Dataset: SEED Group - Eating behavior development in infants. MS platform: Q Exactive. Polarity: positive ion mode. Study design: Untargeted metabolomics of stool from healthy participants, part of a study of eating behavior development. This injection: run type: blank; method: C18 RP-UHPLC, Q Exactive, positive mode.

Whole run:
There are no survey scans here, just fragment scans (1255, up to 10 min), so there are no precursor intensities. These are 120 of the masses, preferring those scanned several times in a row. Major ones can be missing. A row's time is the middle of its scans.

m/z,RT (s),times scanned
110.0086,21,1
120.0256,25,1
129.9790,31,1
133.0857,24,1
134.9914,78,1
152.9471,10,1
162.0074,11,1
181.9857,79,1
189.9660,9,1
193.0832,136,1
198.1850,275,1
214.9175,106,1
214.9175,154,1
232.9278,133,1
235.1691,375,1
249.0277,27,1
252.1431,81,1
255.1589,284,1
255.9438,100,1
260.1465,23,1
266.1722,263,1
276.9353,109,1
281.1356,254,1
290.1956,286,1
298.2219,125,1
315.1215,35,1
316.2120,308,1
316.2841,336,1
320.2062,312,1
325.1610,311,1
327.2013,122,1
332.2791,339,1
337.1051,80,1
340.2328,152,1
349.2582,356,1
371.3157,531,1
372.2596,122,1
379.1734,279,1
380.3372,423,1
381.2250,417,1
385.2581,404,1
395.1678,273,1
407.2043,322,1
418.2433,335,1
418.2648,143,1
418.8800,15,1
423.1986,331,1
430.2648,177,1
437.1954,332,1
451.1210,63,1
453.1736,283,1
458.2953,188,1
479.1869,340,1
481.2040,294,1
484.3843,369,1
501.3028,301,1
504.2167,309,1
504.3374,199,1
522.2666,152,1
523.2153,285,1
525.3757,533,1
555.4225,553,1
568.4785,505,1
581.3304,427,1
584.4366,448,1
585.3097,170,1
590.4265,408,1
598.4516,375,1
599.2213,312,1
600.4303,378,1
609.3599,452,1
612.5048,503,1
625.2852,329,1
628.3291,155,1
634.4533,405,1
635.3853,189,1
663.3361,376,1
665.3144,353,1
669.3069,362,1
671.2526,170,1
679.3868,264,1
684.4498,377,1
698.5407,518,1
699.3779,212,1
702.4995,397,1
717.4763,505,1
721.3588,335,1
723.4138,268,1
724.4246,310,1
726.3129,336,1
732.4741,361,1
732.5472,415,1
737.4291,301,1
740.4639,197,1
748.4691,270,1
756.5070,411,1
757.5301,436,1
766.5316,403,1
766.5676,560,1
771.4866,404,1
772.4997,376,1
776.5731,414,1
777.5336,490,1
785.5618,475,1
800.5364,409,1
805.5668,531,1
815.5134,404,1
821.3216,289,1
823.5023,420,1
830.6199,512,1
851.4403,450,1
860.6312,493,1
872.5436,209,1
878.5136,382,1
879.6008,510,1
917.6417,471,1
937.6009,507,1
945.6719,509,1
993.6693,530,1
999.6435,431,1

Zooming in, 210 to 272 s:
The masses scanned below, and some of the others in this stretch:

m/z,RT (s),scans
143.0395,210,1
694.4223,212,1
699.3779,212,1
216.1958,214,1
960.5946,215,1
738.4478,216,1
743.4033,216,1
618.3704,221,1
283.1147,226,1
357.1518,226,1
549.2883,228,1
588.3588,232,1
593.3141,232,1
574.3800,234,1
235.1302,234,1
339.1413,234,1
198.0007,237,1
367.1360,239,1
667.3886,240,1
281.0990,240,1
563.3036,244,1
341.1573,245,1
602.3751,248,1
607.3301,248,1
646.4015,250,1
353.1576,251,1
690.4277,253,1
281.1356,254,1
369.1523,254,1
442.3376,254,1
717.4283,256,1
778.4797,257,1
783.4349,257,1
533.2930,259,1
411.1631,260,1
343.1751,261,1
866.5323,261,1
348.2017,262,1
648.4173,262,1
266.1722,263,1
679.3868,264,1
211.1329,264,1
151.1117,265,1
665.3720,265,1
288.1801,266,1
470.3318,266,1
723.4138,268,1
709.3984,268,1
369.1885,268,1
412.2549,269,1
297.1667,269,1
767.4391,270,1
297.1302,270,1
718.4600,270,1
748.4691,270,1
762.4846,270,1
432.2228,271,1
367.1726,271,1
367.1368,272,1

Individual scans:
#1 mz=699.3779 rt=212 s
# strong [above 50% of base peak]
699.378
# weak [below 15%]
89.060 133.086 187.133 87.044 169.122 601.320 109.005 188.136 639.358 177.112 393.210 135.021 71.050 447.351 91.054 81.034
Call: C30H60NaO16+; most likely C30H60O16 as [M+Na]+. No structure assigned. This ion alone may not settle the call.
Peak formulas, by exact mass:
71.050 = C4H7O+
81.034 = C5H5O+
87.044 = C4H7O2+
89.060 = C4H9O2+
91.054 = C7H7+
169.122 = C10H17O2+
187.133 = C10H19O3+
393.210 = C16H34NaO9+
699.378 = C30H60NaO16+ precursor

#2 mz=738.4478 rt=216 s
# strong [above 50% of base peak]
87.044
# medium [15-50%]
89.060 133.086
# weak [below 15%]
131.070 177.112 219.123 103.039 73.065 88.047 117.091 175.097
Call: C32H68NO17+; most likely C32H64O17 as [M+NH4]+. No structure assigned. Likely class: Organooxygen compounds.
Peak formulas, by exact mass:
87.044 = C4H7O2+
89.060 = C4H9O2+
131.070 = C6H11O3+
Ranked candidates for C32H64O17 [M+NH4]+:
CC(=O)OCCOCCOCCOCCOCCOCCOCCOCCOCCOCCOCCOCCOCCOCCOCCO: 44%
other: 56%

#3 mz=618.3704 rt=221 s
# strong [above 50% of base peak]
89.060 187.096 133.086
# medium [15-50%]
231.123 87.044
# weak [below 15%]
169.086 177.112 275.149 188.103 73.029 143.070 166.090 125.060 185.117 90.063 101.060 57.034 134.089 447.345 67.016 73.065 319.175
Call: C27H56NO14+; most likely C27H52O14 as [M+NH4]+. No structure assigned. This scan alone may not settle the call.
Peak formulas, by exact mass:
57.034 = C3H5O+
73.029 = C3H5O2+
73.065 = C4H9O+
87.044 = C4H7O2+
89.060 = C4H9O2+
101.060 = C5H9O2+
125.060 = C7H9O2+
143.070 = C7H11O3+
169.086 = C9H13O3+
185.117 = C10H17O3+
187.096 = C9H15O4+
231.123 = C11H19O5+
275.149 = C13H23O6+
319.175 = C15H27O7+
Ranked candidates for C27H52O14 [M+NH4]+:
O=C(O)CCCCCC(=O)OCCOCCOCCOCCOCCOCCOCCOCCOCCOCCO (in silico): 13%
other: 87%

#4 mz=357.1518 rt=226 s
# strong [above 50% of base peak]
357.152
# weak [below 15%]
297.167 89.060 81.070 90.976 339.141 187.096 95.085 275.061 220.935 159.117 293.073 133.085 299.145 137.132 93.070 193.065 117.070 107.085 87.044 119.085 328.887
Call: Ion formula probably C15H26NaO8+. This ion alone may not settle the call.
Peak formulas, by exact mass:
81.070 = C6H9+
87.044 = C4H7O2+
89.060 = C4H9O2+
93.070 = C7H9+
95.085 = C7H11+
107.085 = C8H11+
117.070 = C9H9+
119.085 = C9H11+
137.132 = C10H17+
159.117 = C12H15+
187.096 = C9H15O4+
193.065 = C14H9O+
299.145 = C13H24NaO6+ loss of C2H2O2
339.141 = C15H24NaO7+ loss of H2O
357.152 = C15H26NaO8+ precursor

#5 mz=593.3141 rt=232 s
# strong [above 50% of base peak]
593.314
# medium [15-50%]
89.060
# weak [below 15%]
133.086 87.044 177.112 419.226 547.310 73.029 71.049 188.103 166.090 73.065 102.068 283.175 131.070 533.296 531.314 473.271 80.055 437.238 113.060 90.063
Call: C26H50NaO13+; most likely C26H50O13 as [M+Na]+. No structure assigned. This ion alone may not settle the call.
Peak formulas, by exact mass:
71.049 = C4H7O+
73.029 = C3H5O2+
73.065 = C4H9O+
87.044 = C4H7O2+
89.060 = C4H9O2+
547.310 = C25H48NaO11+ loss of CH2O2
593.314 = C26H50NaO13+ precursor

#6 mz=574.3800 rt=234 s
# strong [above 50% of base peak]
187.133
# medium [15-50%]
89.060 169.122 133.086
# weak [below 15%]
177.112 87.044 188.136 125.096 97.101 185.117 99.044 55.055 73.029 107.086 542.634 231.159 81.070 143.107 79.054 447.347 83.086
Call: C26H56NO12+; most likely C26H52O12 as [M+NH4]+. No structure assigned.
Peak formulas, by exact mass:
87.044 = C4H7O2+
89.060 = C4H9O2+
125.096 = C8H13O+
169.122 = C10H17O2+
187.133 = C10H19O3+
Ranked candidates for C26H52O12 [M+NH4]+:
O=C(CCCCCCCO)OCCOCCOCCOCCOCCOCCOCCOCCOCCO (in silico): 16%
CCCCCC(O)CC(=O)OCCOCCOCCOCCOCCOCCOCCOCCOCCO (in silico): 3%
other: 81%

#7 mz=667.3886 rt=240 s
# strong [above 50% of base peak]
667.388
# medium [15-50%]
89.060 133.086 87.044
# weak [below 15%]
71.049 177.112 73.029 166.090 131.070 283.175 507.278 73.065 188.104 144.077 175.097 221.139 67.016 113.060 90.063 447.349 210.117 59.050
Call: Best formula C32H58O14 as [M+H]+; not identified further.
Peak formulas, by exact mass:
71.049 = C4H7O+
73.029 = C3H5O2+
73.065 = C4H9O+
87.044 = C4H7O2+
89.060 = C4H9O2+
131.070 = C6H11O3+
175.097 = C8H15O4+
283.175 = C12H27O7+
507.278 = C24H43O11+
667.388 = C32H59O14+ precursor

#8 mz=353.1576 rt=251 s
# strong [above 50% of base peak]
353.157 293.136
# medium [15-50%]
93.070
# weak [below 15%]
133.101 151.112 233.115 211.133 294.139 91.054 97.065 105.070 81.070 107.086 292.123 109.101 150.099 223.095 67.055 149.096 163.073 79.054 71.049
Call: C16H26NaO7+; most likely C16H26O7 as [M+Na]+. No structure assigned.
Peak formulas, by exact mass:
81.070 = C6H9+
91.054 = C7H7+
93.070 = C7H9+
97.065 = C6H9O+
105.070 = C8H9+
107.086 = C8H11+
151.112 = C10H15O+
211.133 = C12H19O3+
233.115 = C12H18NaO3+
293.136 = C14H22NaO5+ loss of C2H4O2
353.157 = C16H26NaO7+ precursor

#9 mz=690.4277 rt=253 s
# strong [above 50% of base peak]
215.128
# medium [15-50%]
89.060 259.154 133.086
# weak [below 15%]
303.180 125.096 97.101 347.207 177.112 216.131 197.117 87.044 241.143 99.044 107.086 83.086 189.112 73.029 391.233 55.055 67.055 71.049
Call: C31H64NO15+; most likely C31H60O15 as [M+NH4]+. No structure assigned.
Peak formulas, by exact mass:
89.060 = C4H9O2+
97.101 = C7H13+
125.096 = C8H13O+
215.128 = C11H19O4+
259.154 = C13H23O5+
303.180 = C15H27O6+
347.207 = C17H31O7+
Ranked candidates for C31H60O15 [M+NH4]+:
O=C(O)CCCCCCCC(=O)OCCOCCOCCOCCOCCOCCOCCOCCOCCOCCOCCO (in silico): 20%
other: 80%

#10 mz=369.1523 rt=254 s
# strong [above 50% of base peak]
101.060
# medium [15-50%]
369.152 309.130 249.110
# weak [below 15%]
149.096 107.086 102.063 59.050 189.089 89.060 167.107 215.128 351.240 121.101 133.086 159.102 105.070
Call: C16H26NaO8+; most likely C16H26O8 as [M+Na]+. No structure assigned.
Peak formulas, by exact mass:
59.050 = C3H7O+
101.060 = C5H9O2+
107.086 = C8H11+
149.096 = C10H13O+
189.089 = C10H14NaO2+
249.110 = C12H18NaO4+
309.130 = C14H22NaO6+ loss of C2H4O2
369.152 = C16H26NaO8+ precursor

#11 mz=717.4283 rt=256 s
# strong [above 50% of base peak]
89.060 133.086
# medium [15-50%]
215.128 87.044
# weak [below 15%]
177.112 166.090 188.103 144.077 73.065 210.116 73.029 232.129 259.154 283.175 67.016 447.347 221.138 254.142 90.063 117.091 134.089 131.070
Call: Ion formula probably C33H65O16+. This ion alone may not settle the call.
Peak formulas, by exact mass:
73.029 = C3H5O2+
73.065 = C4H9O+
87.044 = C4H7O2+
89.060 = C4H9O2+
215.128 = C11H19O4+
221.138 = C10H21O5+
259.154 = C13H23O5+
283.175 = C12H27O7+

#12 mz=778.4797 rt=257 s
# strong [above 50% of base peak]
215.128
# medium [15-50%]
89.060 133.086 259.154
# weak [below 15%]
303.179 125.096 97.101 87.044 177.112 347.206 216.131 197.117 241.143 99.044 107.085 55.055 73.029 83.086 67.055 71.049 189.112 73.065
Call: C35H72NO17+; most likely C35H68O17 as [M+NH4]+. No structure assigned.
Peak formulas, by exact mass:
87.044 = C4H7O2+
89.060 = C4H9O2+
97.101 = C7H13+
125.096 = C8H13O+
215.128 = C11H19O4+
259.154 = C13H23O5+
303.179 = C15H27O6+
347.206 = C17H31O7+
Ranked candidates for C35H68O17 [M+NH4]+:
O=C(O)CCCCCCCC(=O)OCCOCCOCCOCCOCCOCCOCCOCCOCCOCCOCCOCCOCCO (in silico): 22%
other: 78%

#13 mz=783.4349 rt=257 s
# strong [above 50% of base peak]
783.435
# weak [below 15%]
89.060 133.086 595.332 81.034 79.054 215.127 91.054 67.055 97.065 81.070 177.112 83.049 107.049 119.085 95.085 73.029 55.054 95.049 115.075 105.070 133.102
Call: Elutes with scan 12, and the two masses fit one molecule, C35H68O17, as [M+NH4]+ there and [M+Na]+ here. So this ion is probably C35H68NaO17+.
Peak formulas, by exact mass:
55.054 = C4H7+
67.055 = C5H7+
73.029 = C3H5O2+
79.054 = C6H7+
81.034 = C5H5O+
81.070 = C6H9+
83.049 = C5H7O+
89.060 = C4H9O2+
91.054 = C7H7+
95.049 = C6H7O+
95.085 = C7H11+
97.065 = C6H9O+
105.070 = C8H9+
107.049 = C7H7O+
115.075 = C6H11O2+
119.085 = C9H11+
215.127 = C11H19O4+
783.435 = C35H68NaO17+ precursor

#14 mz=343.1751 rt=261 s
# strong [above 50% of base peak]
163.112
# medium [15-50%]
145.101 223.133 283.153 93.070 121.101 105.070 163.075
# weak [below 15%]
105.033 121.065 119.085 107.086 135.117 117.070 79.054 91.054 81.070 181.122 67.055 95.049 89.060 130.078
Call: C17H27O7+; most likely C17H26O7 as [M+H]+. No structure assigned.
Peak formulas, by exact mass:
67.055 = C5H7+
79.054 = C6H7+
81.070 = C6H9+
89.060 = C4H9O2+
91.054 = C7H7+
93.070 = C7H9+
95.049 = C6H7O+
105.033 = C7H5O+
105.070 = C8H9+
107.086 = C8H11+
117.070 = C9H9+
119.085 = C9H11+
121.065 = C8H9O+
121.101 = C9H13+
135.117 = C10H15+
145.101 = C11H13+
163.075 = C10H11O2+
163.112 = C11H15O+
181.122 = C11H17O2+
223.133 = C13H19O3+
283.153 = C15H23O5+ loss of C2H4O2

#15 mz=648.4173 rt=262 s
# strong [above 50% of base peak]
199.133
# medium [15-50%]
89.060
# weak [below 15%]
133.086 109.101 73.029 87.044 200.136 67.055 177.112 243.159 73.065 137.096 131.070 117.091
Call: C29H62NO14+; most likely C29H58O14 as [M+NH4]+. No structure assigned. This scan alone may not settle the call.
Peak formulas, by exact mass:
73.029 = C3H5O2+
87.044 = C4H7O2+
89.060 = C4H9O2+
109.101 = C8H13+
199.133 = C11H19O3+
Ranked candidates for C29H58O14 [M+NH4]+:
CCC(C)C(=O)OCCOCCOCCOCCOCCOCCOCCOCCOCCOCCOCCOCCO: 15%
CC(C)CC(=O)OCCOCCOCCOCCOCCOCCOCCOCCOCCOCCOCCOCCO (in silico): 5%
CCCCC(=O)OCCOCCOCCOCCOCCOCCOCCOCCOCCOCCOCCOCCO (in silico): 4%
other: 76%

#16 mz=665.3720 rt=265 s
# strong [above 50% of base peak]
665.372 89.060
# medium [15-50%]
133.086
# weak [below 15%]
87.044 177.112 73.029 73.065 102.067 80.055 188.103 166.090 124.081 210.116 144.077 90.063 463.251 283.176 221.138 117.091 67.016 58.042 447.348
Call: C30H58NaO14+; most likely C30H58O14 as [M+Na]+. No structure assigned. This ion alone may not settle the call.
Peak formulas, by exact mass:
67.016 = C2H4NaO+
73.029 = C3H5O2+
73.065 = C4H9O+
87.044 = C4H7O2+
89.060 = C4H9O2+
117.091 = C6H13O2+
221.138 = C10H21O5+
283.176 = C12H27O7+
463.251 = C20H40NaO10+
665.372 = C30H58NaO14+ precursor

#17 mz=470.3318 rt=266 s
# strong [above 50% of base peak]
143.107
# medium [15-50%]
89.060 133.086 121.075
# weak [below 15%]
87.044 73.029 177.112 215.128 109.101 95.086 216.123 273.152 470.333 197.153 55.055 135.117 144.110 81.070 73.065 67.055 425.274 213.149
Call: Tentatively CCCCCC(=O)OCCOCCOCCOCCOCCOCCOCCOCC (C22H44O9, [M+NH4]+).
Peak formulas, by exact mass:
73.029 = C3H5O2+
87.044 = C4H7O2+
89.060 = C4H9O2+
95.086 = C7H11+
109.101 = C8H13+
143.107 = C8H15O2+
215.128 = C11H19O4+
216.123 = C10H18NO4+
470.333 = C22H48NO9+ precursor
Ranked candidates for C22H44O9 [M+NH4]+:
CCCCCC(=O)OCCOCCOCCOCCOCCOCCOCCOCC: 50%
other: 50%

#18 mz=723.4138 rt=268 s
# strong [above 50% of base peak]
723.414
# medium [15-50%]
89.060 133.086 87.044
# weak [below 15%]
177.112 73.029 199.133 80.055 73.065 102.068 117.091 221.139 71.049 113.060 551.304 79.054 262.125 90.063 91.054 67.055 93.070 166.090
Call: Ion formula probably C33H64NaO15+. This ion alone may not settle the call.
Peak formulas, by exact mass:
71.049 = C4H7O+
73.029 = C3H5O2+
73.065 = C4H9O+
79.054 = C6H7+
87.044 = C4H7O2+
89.060 = C4H9O2+
113.060 = C6H9O2+
117.091 = C6H13O2+
199.133 = C11H19O3+
221.139 = C10H21O5+
723.414 = C33H64NaO15+ precursor

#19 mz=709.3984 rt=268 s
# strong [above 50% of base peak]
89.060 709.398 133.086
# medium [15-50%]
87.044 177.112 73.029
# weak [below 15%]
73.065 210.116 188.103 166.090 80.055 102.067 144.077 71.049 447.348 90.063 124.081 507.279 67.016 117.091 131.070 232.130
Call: C32H62NaO15+; most likely C32H62O15 as [M+Na]+. No structure assigned. This scan alone may not settle the call.
Peak formulas, by exact mass:
67.016 = C2H4NaO+
71.049 = C4H7O+
73.029 = C3H5O2+
73.065 = C4H9O+
87.044 = C4H7O2+
89.060 = C4H9O2+
117.091 = C6H13O2+
131.070 = C6H11O3+
709.398 = C32H62NaO15+ precursor
Ranked candidates for C32H62O15 [M+Na]+:
CCCCCCCC(=O)OCCOCCOCCOCCOCCOCCOCCOCCOCCOCCOCCOCC(=O)O: 15%
CCCCC(CC)C(=O)OCCOCCOCCOCCOCCOCCOCCOCCOCCOCCOCCOCC(=O)O: 11%
other: 74%

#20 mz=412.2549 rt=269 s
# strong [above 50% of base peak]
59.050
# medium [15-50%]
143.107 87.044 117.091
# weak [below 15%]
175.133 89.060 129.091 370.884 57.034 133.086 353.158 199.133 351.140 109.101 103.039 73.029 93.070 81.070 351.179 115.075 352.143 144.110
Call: C18H38NO9+; most likely C18H34O9 as [M+NH4]+. No structure assigned.
Peak formulas, by exact mass:
57.034 = C3H5O+
59.050 = C3H7O+
87.044 = C4H7O2+
89.060 = C4H9O2+
117.091 = C6H13O2+
129.091 = C7H13O2+
143.107 = C8H15O2+
175.133 = C9H19O3+

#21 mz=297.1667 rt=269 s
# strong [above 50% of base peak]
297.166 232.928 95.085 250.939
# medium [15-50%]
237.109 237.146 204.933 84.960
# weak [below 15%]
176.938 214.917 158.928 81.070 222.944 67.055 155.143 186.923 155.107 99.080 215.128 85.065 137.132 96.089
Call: C14H26NaO5+; most likely C14H26O5 as [M+Na]+. No structure assigned.

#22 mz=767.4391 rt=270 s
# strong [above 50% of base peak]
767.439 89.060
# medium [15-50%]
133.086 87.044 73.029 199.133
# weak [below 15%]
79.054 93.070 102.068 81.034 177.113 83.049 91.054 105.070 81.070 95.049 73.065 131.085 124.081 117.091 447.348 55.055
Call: Small ions: 131.085 C10H11+, 117.091 C6H13O2+, 105.070 C8H9+, 95.049 C6H7O+, 93.070 C7H9+, 91.054 C7H7+, 89.060 C4H9O2+, 87.044 C4H7O2+, 83.049 C5H7O+, 81.070 C6H9+, 81.034 C5H5O+, 79.054 C6H7+, 73.065 C4H9O+, 73.029 C3H5O2+. No formula scored well. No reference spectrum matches.

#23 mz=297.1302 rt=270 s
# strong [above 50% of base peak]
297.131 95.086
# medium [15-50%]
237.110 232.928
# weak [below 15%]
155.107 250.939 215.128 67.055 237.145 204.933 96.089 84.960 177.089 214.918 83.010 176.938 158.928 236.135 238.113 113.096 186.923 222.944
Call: C13H22NaO6+; most likely C13H22O6 as [M+Na]+. No structure assigned. Likely class: Carboxylic acids and derivatives.
Peak formulas, by exact mass:
67.055 = C5H7+
95.086 = C7H11+
155.107 = C9H15O2+
215.128 = C11H19O4+ loss of C2H3NaO2
237.110 = C11H18NaO4+ loss of C2H4O2
297.131 = C13H22NaO6+ precursor
Ranked candidates for C13H22O6 [M+Na]+:
2,2-bis(acetyloxymethyl)pentyl acetate, CCCC(COC(C)=O)(COC(C)=O)COC(C)=O: 14%
4,7-diacetyloxyheptyl acetate, CC(=O)OCCCC(CCCOC(C)=O)OC(C)=O: 6%
(3,5-diacetyloxy-2,4-dimethylpentyl) acetate, CC(=O)OCC(C)C(OC(C)=O)C(C)COC(C)=O: 6%
CCCCC(OC(C)=O)C(COC(C)=O)OC(C)=O (in silico): 6%
other: 68%

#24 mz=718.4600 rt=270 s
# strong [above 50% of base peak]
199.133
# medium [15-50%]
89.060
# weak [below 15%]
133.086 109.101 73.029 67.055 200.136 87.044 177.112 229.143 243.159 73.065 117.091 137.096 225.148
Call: C33H68NO15+; most likely C33H64O15 as [M+NH4]+. No structure assigned.
Peak formulas, by exact mass:
67.055 = C5H7+
73.029 = C3H5O2+
87.044 = C4H7O2+
89.060 = C4H9O2+
109.101 = C8H13+
199.133 = C11H19O3+

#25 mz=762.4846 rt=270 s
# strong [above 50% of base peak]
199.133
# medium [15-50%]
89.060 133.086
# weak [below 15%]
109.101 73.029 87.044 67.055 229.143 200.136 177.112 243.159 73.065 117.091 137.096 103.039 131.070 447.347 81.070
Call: Ion formula probably C35H72NO16+.
Peak formulas, by exact mass:
67.055 = C5H7+
73.029 = C3H5O2+
87.044 = C4H7O2+
89.060 = C4H9O2+
109.101 = C8H13+
199.133 = C11H19O3+

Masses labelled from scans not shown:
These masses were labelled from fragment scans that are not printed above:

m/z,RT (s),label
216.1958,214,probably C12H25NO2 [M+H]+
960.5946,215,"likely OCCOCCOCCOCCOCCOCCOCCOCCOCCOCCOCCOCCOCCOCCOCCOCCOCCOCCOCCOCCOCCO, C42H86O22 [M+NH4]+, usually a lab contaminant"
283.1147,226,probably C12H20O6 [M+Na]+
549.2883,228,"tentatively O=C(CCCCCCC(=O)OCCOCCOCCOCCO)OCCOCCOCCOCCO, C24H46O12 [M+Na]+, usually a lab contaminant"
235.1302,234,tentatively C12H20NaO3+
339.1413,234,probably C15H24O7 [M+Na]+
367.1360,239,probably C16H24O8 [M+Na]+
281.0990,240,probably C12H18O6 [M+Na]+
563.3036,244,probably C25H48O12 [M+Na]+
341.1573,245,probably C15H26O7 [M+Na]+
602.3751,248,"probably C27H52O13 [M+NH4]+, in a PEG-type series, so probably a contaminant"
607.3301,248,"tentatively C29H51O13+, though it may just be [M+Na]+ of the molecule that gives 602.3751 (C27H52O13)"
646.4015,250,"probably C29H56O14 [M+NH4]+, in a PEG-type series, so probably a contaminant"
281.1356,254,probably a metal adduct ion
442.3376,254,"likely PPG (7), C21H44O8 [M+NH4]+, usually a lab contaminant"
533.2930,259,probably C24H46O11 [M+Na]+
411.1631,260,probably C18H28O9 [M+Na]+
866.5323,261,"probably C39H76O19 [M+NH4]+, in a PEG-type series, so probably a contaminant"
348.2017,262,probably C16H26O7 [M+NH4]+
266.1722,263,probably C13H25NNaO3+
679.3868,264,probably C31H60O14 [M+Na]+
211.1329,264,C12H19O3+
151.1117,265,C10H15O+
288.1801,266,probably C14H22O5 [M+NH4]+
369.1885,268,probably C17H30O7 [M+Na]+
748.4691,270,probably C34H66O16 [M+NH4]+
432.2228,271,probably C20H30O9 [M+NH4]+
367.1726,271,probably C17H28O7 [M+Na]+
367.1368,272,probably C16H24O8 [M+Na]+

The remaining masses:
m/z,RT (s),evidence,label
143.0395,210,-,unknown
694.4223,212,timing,probably [M+NH4]+ of the molecule that gives 699.3779 (C30H60O16)
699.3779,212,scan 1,probably C30H60O16 [M+Na]+
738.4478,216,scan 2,probably C32H64O17 [M+NH4]+
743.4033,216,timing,probably [M+Na]+ of the molecule that gives 738.4478 (C32H64O17)
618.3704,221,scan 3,probably C27H52O14 [M+NH4]+
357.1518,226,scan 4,tentatively C15H26NaO8+
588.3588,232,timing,probably [M+NH4]+ of the molecule that gives 593.3141 (C26H50O13)
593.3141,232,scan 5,probably C26H50O13 [M+Na]+
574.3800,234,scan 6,probably C26H52O12 [M+NH4]+
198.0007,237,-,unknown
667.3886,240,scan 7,probably C32H58O14 [M+H]+
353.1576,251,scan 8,probably C16H26O7 [M+Na]+
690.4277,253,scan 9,"probably C31H60O15 [M+NH4]+, in a PEG-type series, so probably a contaminant"
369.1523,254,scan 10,probably C16H26O8 [M+Na]+
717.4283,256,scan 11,tentatively C33H65O16+
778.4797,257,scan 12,"probably C35H68O17 [M+NH4]+, in a PEG-type series, so probably a contaminant"
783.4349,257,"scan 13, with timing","probably [M+Na]+ of the molecule that gives 778.4797 (C35H68O17), in a PEG-type series, so probably a contaminant"
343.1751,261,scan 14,probably C17H26O7 [M+H]+
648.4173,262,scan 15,probably C29H58O14 [M+NH4]+
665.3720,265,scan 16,probably C30H58O14 [M+Na]+
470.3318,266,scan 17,"tentatively CCCCCC(=O)OCCOCCOCCOCCOCCOCCOCCOCC, C22H44O9 [M+NH4]+, usually a lab contaminant"
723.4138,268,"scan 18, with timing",probably [M+Na]+ of the molecule that gives 718.4600 (C33H64O15)
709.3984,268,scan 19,probably C32H62O15 [M+Na]+
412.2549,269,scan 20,probably C18H34O9 [M+NH4]+
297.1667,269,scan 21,probably C14H26O5 [M+Na]+
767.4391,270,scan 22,unknown
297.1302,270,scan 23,probably C13H22O6 [M+Na]+
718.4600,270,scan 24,probably C33H64O15 [M+NH4]+
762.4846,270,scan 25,tentatively C35H72NO16+

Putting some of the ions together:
- At 212 s, 2 masses probably come from one molecule, C30H60O16: 699.3779 [M+Na]+ and 694.4223 [M+NH4]+.
- At 216 s, 2 masses probably come from one molecule, C32H64O17: 738.4478 [M+NH4]+ and 743.4033 [M+Na]+.
- At 232 s, 2 masses probably come from one molecule, C26H50O13: 593.3141 [M+Na]+ and 588.3588 [M+NH4]+.
- At 257 s, 2 masses probably come from one molecule, C35H68O17, in a PEG-type series, so probably a contaminant: 778.4797 [M+NH4]+ and 783.4349 [M+Na]+.
- At 270 s, 2 masses probably come from one molecule, C33H64O15: 718.4600 [M+NH4]+ and 723.4138 [M+Na]+.